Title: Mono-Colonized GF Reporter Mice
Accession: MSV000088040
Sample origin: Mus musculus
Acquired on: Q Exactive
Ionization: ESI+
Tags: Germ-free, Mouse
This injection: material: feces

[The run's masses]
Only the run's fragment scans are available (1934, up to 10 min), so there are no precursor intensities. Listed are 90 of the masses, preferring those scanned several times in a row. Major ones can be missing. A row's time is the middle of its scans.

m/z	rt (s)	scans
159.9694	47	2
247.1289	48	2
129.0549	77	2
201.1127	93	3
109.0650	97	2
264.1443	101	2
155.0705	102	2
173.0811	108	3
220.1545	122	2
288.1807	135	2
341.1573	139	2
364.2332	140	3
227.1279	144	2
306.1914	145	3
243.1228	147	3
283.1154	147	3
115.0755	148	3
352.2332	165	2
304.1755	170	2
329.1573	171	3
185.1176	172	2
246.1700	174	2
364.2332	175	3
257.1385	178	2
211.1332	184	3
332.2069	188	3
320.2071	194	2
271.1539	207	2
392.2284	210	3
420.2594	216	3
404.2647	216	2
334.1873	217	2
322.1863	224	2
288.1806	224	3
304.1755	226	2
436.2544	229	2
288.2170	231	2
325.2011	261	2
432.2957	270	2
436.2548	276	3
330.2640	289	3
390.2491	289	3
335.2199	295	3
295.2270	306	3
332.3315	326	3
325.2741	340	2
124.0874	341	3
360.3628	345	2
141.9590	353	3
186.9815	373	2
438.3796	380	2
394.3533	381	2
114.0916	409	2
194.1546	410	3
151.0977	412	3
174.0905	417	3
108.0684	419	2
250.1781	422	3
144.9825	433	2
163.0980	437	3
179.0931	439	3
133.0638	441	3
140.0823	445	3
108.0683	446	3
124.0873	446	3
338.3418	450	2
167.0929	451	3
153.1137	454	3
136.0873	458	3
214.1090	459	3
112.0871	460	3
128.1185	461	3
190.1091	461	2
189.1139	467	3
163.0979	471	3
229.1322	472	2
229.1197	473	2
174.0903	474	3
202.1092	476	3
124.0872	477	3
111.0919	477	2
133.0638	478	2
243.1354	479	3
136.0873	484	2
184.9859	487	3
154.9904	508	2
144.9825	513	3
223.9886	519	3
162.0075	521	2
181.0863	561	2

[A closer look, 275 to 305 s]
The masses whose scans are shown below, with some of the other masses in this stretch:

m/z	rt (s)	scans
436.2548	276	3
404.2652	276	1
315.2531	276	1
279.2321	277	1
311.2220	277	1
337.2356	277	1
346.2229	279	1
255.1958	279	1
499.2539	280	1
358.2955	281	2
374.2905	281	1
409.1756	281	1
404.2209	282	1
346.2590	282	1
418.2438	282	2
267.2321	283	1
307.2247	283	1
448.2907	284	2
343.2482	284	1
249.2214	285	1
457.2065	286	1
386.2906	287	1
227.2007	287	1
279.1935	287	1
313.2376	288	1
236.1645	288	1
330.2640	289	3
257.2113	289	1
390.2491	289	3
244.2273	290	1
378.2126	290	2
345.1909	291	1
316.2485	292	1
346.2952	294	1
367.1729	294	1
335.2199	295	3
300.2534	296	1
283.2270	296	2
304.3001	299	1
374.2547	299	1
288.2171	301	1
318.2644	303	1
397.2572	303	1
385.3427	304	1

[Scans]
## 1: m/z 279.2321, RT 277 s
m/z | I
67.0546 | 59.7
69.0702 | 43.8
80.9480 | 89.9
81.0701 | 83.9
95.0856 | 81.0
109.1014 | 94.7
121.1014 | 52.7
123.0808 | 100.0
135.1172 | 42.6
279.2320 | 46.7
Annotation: The ion is C18H31O2+.
Peak formulas, by exact mass: 67.0546 C5H7+; 69.0702 C5H9+; 81.0701 C6H9+; 95.0856 C7H11+; 109.1014 C8H13+; 135.1172 C10H15+; 279.2320 C18H31O2+ (precursor)

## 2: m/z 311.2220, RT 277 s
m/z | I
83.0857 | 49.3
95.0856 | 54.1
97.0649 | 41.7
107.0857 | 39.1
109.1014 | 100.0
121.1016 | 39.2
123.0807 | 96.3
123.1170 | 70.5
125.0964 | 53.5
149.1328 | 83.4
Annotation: The ion is C18H31O4+.
Peak formulas, by exact mass: 83.0857 C6H11+; 95.0856 C7H11+; 97.0649 C6H9O+; 107.0857 C8H11+; 109.1014 C8H13+; 123.1170 C9H15+; 125.0964 C8H13O+; 149.1328 C11H17+

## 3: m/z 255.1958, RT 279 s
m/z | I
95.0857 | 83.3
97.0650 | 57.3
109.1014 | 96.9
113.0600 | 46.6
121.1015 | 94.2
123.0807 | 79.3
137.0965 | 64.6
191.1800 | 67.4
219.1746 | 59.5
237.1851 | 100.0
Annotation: C15H27O3+; most likely C15H26O3 as [M+H]+. No structure assigned.
Peak formulas, by exact mass: 95.0857 C7H11+; 97.0650 C6H9O+; 109.1014 C8H13+; 113.0600 C6H9O2+; 137.0965 C9H13O+; 191.1800 C14H23+ loss of CH2O2 + H2O; 219.1746 C15H23O+ loss of 2 H2O; 237.1851 C15H25O2+ loss of H2O

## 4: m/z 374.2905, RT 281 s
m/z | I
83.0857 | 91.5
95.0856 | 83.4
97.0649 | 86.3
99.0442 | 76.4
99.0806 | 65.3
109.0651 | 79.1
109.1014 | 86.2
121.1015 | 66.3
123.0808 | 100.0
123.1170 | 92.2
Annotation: C20H40NO5+; most likely C20H36O5 as [M+NH4]+. No structure assigned.
Peak formulas, by exact mass: 83.0857 C6H11+; 95.0856 C7H11+; 97.0649 C6H9O+; 99.0442 C5H7O2+; 99.0806 C6H11O+; 109.0651 C7H9O+; 109.1014 C8H13+; 123.1170 C9H15+

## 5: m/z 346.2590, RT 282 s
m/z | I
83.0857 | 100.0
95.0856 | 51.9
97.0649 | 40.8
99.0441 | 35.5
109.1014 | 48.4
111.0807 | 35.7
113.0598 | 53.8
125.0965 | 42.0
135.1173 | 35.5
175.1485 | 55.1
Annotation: C18H36NO5+; most likely C18H32O5 as [M+NH4]+. No structure assigned.
Peak formulas, by exact mass: 83.0857 C6H11+; 95.0856 C7H11+; 97.0649 C6H9O+; 99.0441 C5H7O2+; 109.1014 C8H13+; 111.0807 C7H11O+; 113.0598 C6H9O2+; 125.0965 C8H13O+; 135.1173 C10H15+; 175.1485 C13H19+

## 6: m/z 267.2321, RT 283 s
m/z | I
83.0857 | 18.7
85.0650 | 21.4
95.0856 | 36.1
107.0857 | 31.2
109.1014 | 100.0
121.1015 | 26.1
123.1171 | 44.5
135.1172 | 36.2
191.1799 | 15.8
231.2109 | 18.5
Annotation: C17H31O2+; most likely C17H30O2 as [M+H]+. No structure assigned.
Peak formulas, by exact mass: 83.0857 C6H11+; 85.0650 C5H9O+; 95.0856 C7H11+; 107.0857 C8H11+; 109.1014 C8H13+; 123.1171 C9H15+; 135.1172 C10H15+; 191.1799 C14H23+ loss of C3H8O2; 231.2109 C17H27+ loss of 2 H2O

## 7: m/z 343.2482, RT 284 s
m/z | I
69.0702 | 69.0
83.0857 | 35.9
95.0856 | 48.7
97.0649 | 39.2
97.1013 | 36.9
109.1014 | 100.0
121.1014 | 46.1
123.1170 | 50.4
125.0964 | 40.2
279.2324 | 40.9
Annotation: C19H35O5+; most likely C19H34O5 as [M+H]+. No structure assigned.
Peak formulas, by exact mass: 69.0702 C5H9+; 83.0857 C6H11+; 95.0856 C7H11+; 97.0649 C6H9O+; 97.1013 C7H13+; 109.1014 C8H13+; 123.1170 C9H15+; 125.0964 C8H13O+; 279.2324 C18H31O2+ loss of CH2O2 + H2O
Structure candidates for C19H34O5 [M+H]+, most likely first: 2,2,14,14-tetramethyl-8-oxopentadecanedioic acid, CC(C)(CCCCCC(=O)CCCCCC(C)(C)C(=O)O)C(=O)O: 28%; not listed: 72%

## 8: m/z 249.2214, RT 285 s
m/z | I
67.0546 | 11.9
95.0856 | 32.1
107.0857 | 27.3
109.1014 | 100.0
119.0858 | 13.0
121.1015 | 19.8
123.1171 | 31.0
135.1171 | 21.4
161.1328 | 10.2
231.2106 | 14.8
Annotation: Appears at about the same time as scan 6, and together they fit one molecule, C17H30O2, as [M+H]+ there and [M+H-H2O]+ here. The ion is then C17H29O+.
Peak formulas, by exact mass: 67.0546 C5H7+; 95.0856 C7H11+; 107.0857 C8H11+; 109.1014 C8H13+; 119.0858 C9H11+; 123.1171 C9H15+; 135.1171 C10H15+; 161.1328 C12H17+ loss of C5H12O; 231.2106 C17H27+ loss of H2O

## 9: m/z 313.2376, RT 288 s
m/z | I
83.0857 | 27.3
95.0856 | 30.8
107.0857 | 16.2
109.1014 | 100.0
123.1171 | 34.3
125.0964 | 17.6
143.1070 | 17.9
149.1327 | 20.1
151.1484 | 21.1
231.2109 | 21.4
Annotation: The ion is C18H33O4+.
Peak formulas, by exact mass: 83.0857 C6H11+; 95.0856 C7H11+; 107.0857 C8H11+; 109.1014 C8H13+; 123.1171 C9H15+; 125.0964 C8H13O+; 143.1070 C8H15O2+; 149.1327 C11H17+; 151.1484 C11H19+; 231.2109 C17H27+

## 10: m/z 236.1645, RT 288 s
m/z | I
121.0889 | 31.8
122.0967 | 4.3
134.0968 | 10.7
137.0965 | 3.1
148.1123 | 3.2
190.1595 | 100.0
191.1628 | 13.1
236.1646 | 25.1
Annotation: C14H22NO2+; most likely C14H21NO2 as [M+H]+. No structure assigned. Likely class: Carboxylic acids and derivatives.
Peak formulas, by exact mass: 122.0967 C8H12N+; 134.0968 C9H12N+; 190.1595 C13H20N+ loss of CH2O2; 236.1646 C14H22NO2+ (precursor)
Structure candidates for C14H21NO2 [M+H]+, most likely first: 2-(2,6-dimethylanilino)-4-methylpentanoic acid, Cc1cccc(C)c1NC(CC(C)C)C(=O)O: 11%; 2-(3,5-dimethylanilino)-4-methylpentanoic acid, Cc1cc(C)cc(NC(CC(C)C)C(=O)O)c1: 6%; not listed: 83%

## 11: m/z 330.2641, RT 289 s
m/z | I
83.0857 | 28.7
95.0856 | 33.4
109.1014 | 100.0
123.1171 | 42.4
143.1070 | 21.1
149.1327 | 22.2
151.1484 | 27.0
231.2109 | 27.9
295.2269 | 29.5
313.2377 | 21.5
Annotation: C18H36NO4+; most likely C18H32O4 as [M+NH4]+. No structure assigned.
Peak formulas, by exact mass: 83.0857 C6H11+; 95.0856 C7H11+; 109.1014 C8H13+; 123.1171 C9H15+; 143.1070 C8H15O2+; 149.1327 C11H17+; 151.1484 C11H19+; 231.2109 C17H27+; 295.2269 C18H31O3+ loss of H2O + NH3; 313.2377 C18H33O4+ loss of NH3

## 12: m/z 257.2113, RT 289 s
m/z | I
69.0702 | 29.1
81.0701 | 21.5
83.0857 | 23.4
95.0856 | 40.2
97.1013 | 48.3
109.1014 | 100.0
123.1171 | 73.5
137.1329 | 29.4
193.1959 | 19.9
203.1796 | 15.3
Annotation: C15H29O3+; most likely C15H28O3 as [M+H]+. No structure assigned.
Peak formulas, by exact mass: 69.0702 C5H9+; 81.0701 C6H9+; 83.0857 C6H11+; 95.0856 C7H11+; 97.1013 C7H13+; 109.1014 C8H13+; 123.1171 C9H15+; 137.1329 C10H17+; 193.1959 C14H25+ loss of CH2O2 + H2O; 203.1796 C15H23+ loss of 3 H2O

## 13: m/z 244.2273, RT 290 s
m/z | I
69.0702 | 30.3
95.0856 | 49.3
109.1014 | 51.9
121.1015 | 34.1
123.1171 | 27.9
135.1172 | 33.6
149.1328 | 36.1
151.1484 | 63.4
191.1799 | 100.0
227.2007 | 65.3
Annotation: The ion is C14H30NO2+.
Peak formulas, by exact mass: 69.0702 C5H9+; 95.0856 C7H11+; 109.1014 C8H13+; 123.1171 C9H15+; 149.1328 C11H17+; 151.1484 C11H19+; 191.1799 C14H23+ loss of 2 H2O + NH3; 227.2007 C14H27O2+ loss of NH3

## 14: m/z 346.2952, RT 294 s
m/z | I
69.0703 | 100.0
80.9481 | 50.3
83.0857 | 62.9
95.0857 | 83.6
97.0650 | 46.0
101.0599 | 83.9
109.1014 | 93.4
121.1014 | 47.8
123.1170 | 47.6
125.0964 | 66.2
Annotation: C19H40NO4+; most likely C19H36O4 as [M+NH4]+. No structure assigned.
Peak formulas, by exact mass: 69.0703 C5H9+; 83.0857 C6H11+; 95.0857 C7H11+; 97.0650 C6H9O+; 101.0599 C5H9O2+; 109.1014 C8H13+; 123.1170 C9H15+; 125.0964 C8H13O+

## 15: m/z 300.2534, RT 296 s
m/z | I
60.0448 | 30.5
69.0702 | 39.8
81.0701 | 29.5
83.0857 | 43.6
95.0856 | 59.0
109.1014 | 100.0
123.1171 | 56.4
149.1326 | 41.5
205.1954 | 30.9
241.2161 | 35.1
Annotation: The ion is C17H34NO3+.
Peak formulas, by exact mass: 69.0702 C5H9+; 81.0701 C6H9+; 83.0857 C6H11+; 95.0856 C7H11+; 109.1014 C8H13+; 123.1171 C9H15+; 149.1326 C11H17+; 205.1954 C15H25+; 241.2161 C15H29O2+ loss of C2H5NO

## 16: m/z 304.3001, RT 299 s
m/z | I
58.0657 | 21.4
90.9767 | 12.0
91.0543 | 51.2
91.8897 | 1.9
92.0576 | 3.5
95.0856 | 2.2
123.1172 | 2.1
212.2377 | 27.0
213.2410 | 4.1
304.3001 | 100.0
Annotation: [M]+ of C21H38N: Benzododecinium, CCCCCCCCCCCC[N+](C)(C)Cc1ccccc1, or an isomer much like it.
Peak formulas, by exact mass: 58.0657 C3H8N+; 91.0543 C7H7+; 95.0856 C7H11+; 123.1172 C9H15+; 212.2377 C14H30N+ loss of C7H8; 304.3001 C21H38N+ (precursor)

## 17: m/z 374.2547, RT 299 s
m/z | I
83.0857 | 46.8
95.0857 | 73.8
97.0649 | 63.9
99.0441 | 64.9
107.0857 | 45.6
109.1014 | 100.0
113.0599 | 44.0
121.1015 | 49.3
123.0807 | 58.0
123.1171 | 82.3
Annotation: The ion is C19H36NO6+.
Peak formulas, by exact mass: 83.0857 C6H11+; 95.0857 C7H11+; 97.0649 C6H9O+; 99.0441 C5H7O2+; 107.0857 C8H11+; 109.1014 C8H13+; 113.0599 C6H9O2+; 123.1171 C9H15+

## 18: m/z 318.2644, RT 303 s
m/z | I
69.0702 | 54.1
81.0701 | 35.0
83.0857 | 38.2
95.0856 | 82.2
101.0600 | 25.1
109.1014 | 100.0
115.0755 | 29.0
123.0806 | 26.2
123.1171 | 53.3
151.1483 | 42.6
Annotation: C17H36NO4+; most likely C17H32O4 as [M+NH4]+. No structure assigned.
Peak formulas, by exact mass: 69.0702 C5H9+; 81.0701 C6H9+; 83.0857 C6H11+; 95.0856 C7H11+; 101.0600 C5H9O2+; 109.1014 C8H13+; 115.0755 C6H11O2+; 123.1171 C9H15+; 151.1483 C11H19+

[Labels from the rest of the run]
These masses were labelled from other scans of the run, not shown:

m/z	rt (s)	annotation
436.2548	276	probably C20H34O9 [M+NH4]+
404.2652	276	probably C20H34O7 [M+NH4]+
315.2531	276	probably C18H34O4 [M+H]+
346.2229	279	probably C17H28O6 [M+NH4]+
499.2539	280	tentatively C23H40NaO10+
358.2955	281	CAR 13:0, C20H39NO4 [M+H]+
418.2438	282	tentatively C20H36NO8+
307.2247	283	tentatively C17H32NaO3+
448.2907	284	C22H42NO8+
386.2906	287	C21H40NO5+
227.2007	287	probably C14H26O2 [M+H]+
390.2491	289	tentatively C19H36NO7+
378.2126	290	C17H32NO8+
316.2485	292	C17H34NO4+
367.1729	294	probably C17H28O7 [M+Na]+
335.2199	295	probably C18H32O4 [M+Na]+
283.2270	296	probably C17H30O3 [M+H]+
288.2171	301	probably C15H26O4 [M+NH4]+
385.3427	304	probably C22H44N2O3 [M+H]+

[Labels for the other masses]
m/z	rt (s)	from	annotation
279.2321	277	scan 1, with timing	probably [M+H-2H2O]+ of the molecule that gives 315.2531 (C18H34O4)
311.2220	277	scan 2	C18H31O4+
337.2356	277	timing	probably [M+Na]+ of the molecule that gives 315.2531 (C18H34O4)
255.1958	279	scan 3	probably C15H26O3 [M+H]+
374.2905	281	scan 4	probably C20H36O5 [M+NH4]+
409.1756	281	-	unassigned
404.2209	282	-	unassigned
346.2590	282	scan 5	probably C18H32O5 [M+NH4]+
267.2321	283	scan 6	probably C17H30O2 [M+H]+
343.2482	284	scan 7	probably C19H34O5 [M+H]+
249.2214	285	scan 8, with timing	probably [M+H-H2O]+ of the molecule that gives 267.2321 (C17H30O2)
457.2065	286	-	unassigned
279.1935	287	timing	probably [M+Na]+ of the molecule that gives 257.2113 (C15H28O3)
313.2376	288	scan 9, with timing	probably [M+H]+ of the molecule that gives 330.2640 (C18H32O4)
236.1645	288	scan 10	probably C14H21NO2 [M+H]+
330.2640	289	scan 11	probably C18H32O4 [M+NH4]+
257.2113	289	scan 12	probably C15H28O3 [M+H]+
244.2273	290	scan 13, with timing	probably [M+NH4]+ of the molecule that gives 227.2007 (C14H26O2)
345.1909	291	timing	probably [M+H]+ of the molecule that gives 367.1729 (C17H28O7)
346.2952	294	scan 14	probably C19H36O4 [M+NH4]+
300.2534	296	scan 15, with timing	probably [M+NH4]+ of the molecule that gives 283.2270 (C17H30O3)
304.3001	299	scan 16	Benzododecinium or an isomer, C21H38N [M]+, usually a lab contaminant
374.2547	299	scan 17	C19H36NO6+
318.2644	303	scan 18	probably C17H32O4 [M+NH4]+
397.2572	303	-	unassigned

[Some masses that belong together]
- At 276 s, 3 masses probably come from one molecule, C18H34O4: 315.2531 [M+H]+, 337.2356 [M+Na]+ and 279.2321 [M+H-2H2O]+.
- At 283 s, 2 masses probably come from one molecule, C17H30O2: 267.2321 [M+H]+ and 249.2214 [M+H-H2O]+.
- At 287 s, 2 masses probably come from one molecule, C14H26O2: 227.2007 [M+H]+ and 244.2273 [M+NH4]+.
- At 289 s, 2 masses probably come from one molecule, C18H32O4: 330.2640 [M+NH4]+ and 313.2376 [M+H]+.
- At 289 s, 2 masses probably come from one molecule, C15H28O3: 257.2113 [M+H]+ and 279.1935 [M+Na]+.
- At 294 s, 2 masses probably come from one molecule, C17H28O7: 367.1729 [M+Na]+ and 345.1909 [M+H]+.
- At 296 s, 2 masses probably come from one molecule, C17H30O3: 283.2270 [M+H]+ and 300.2534 [M+NH4]+.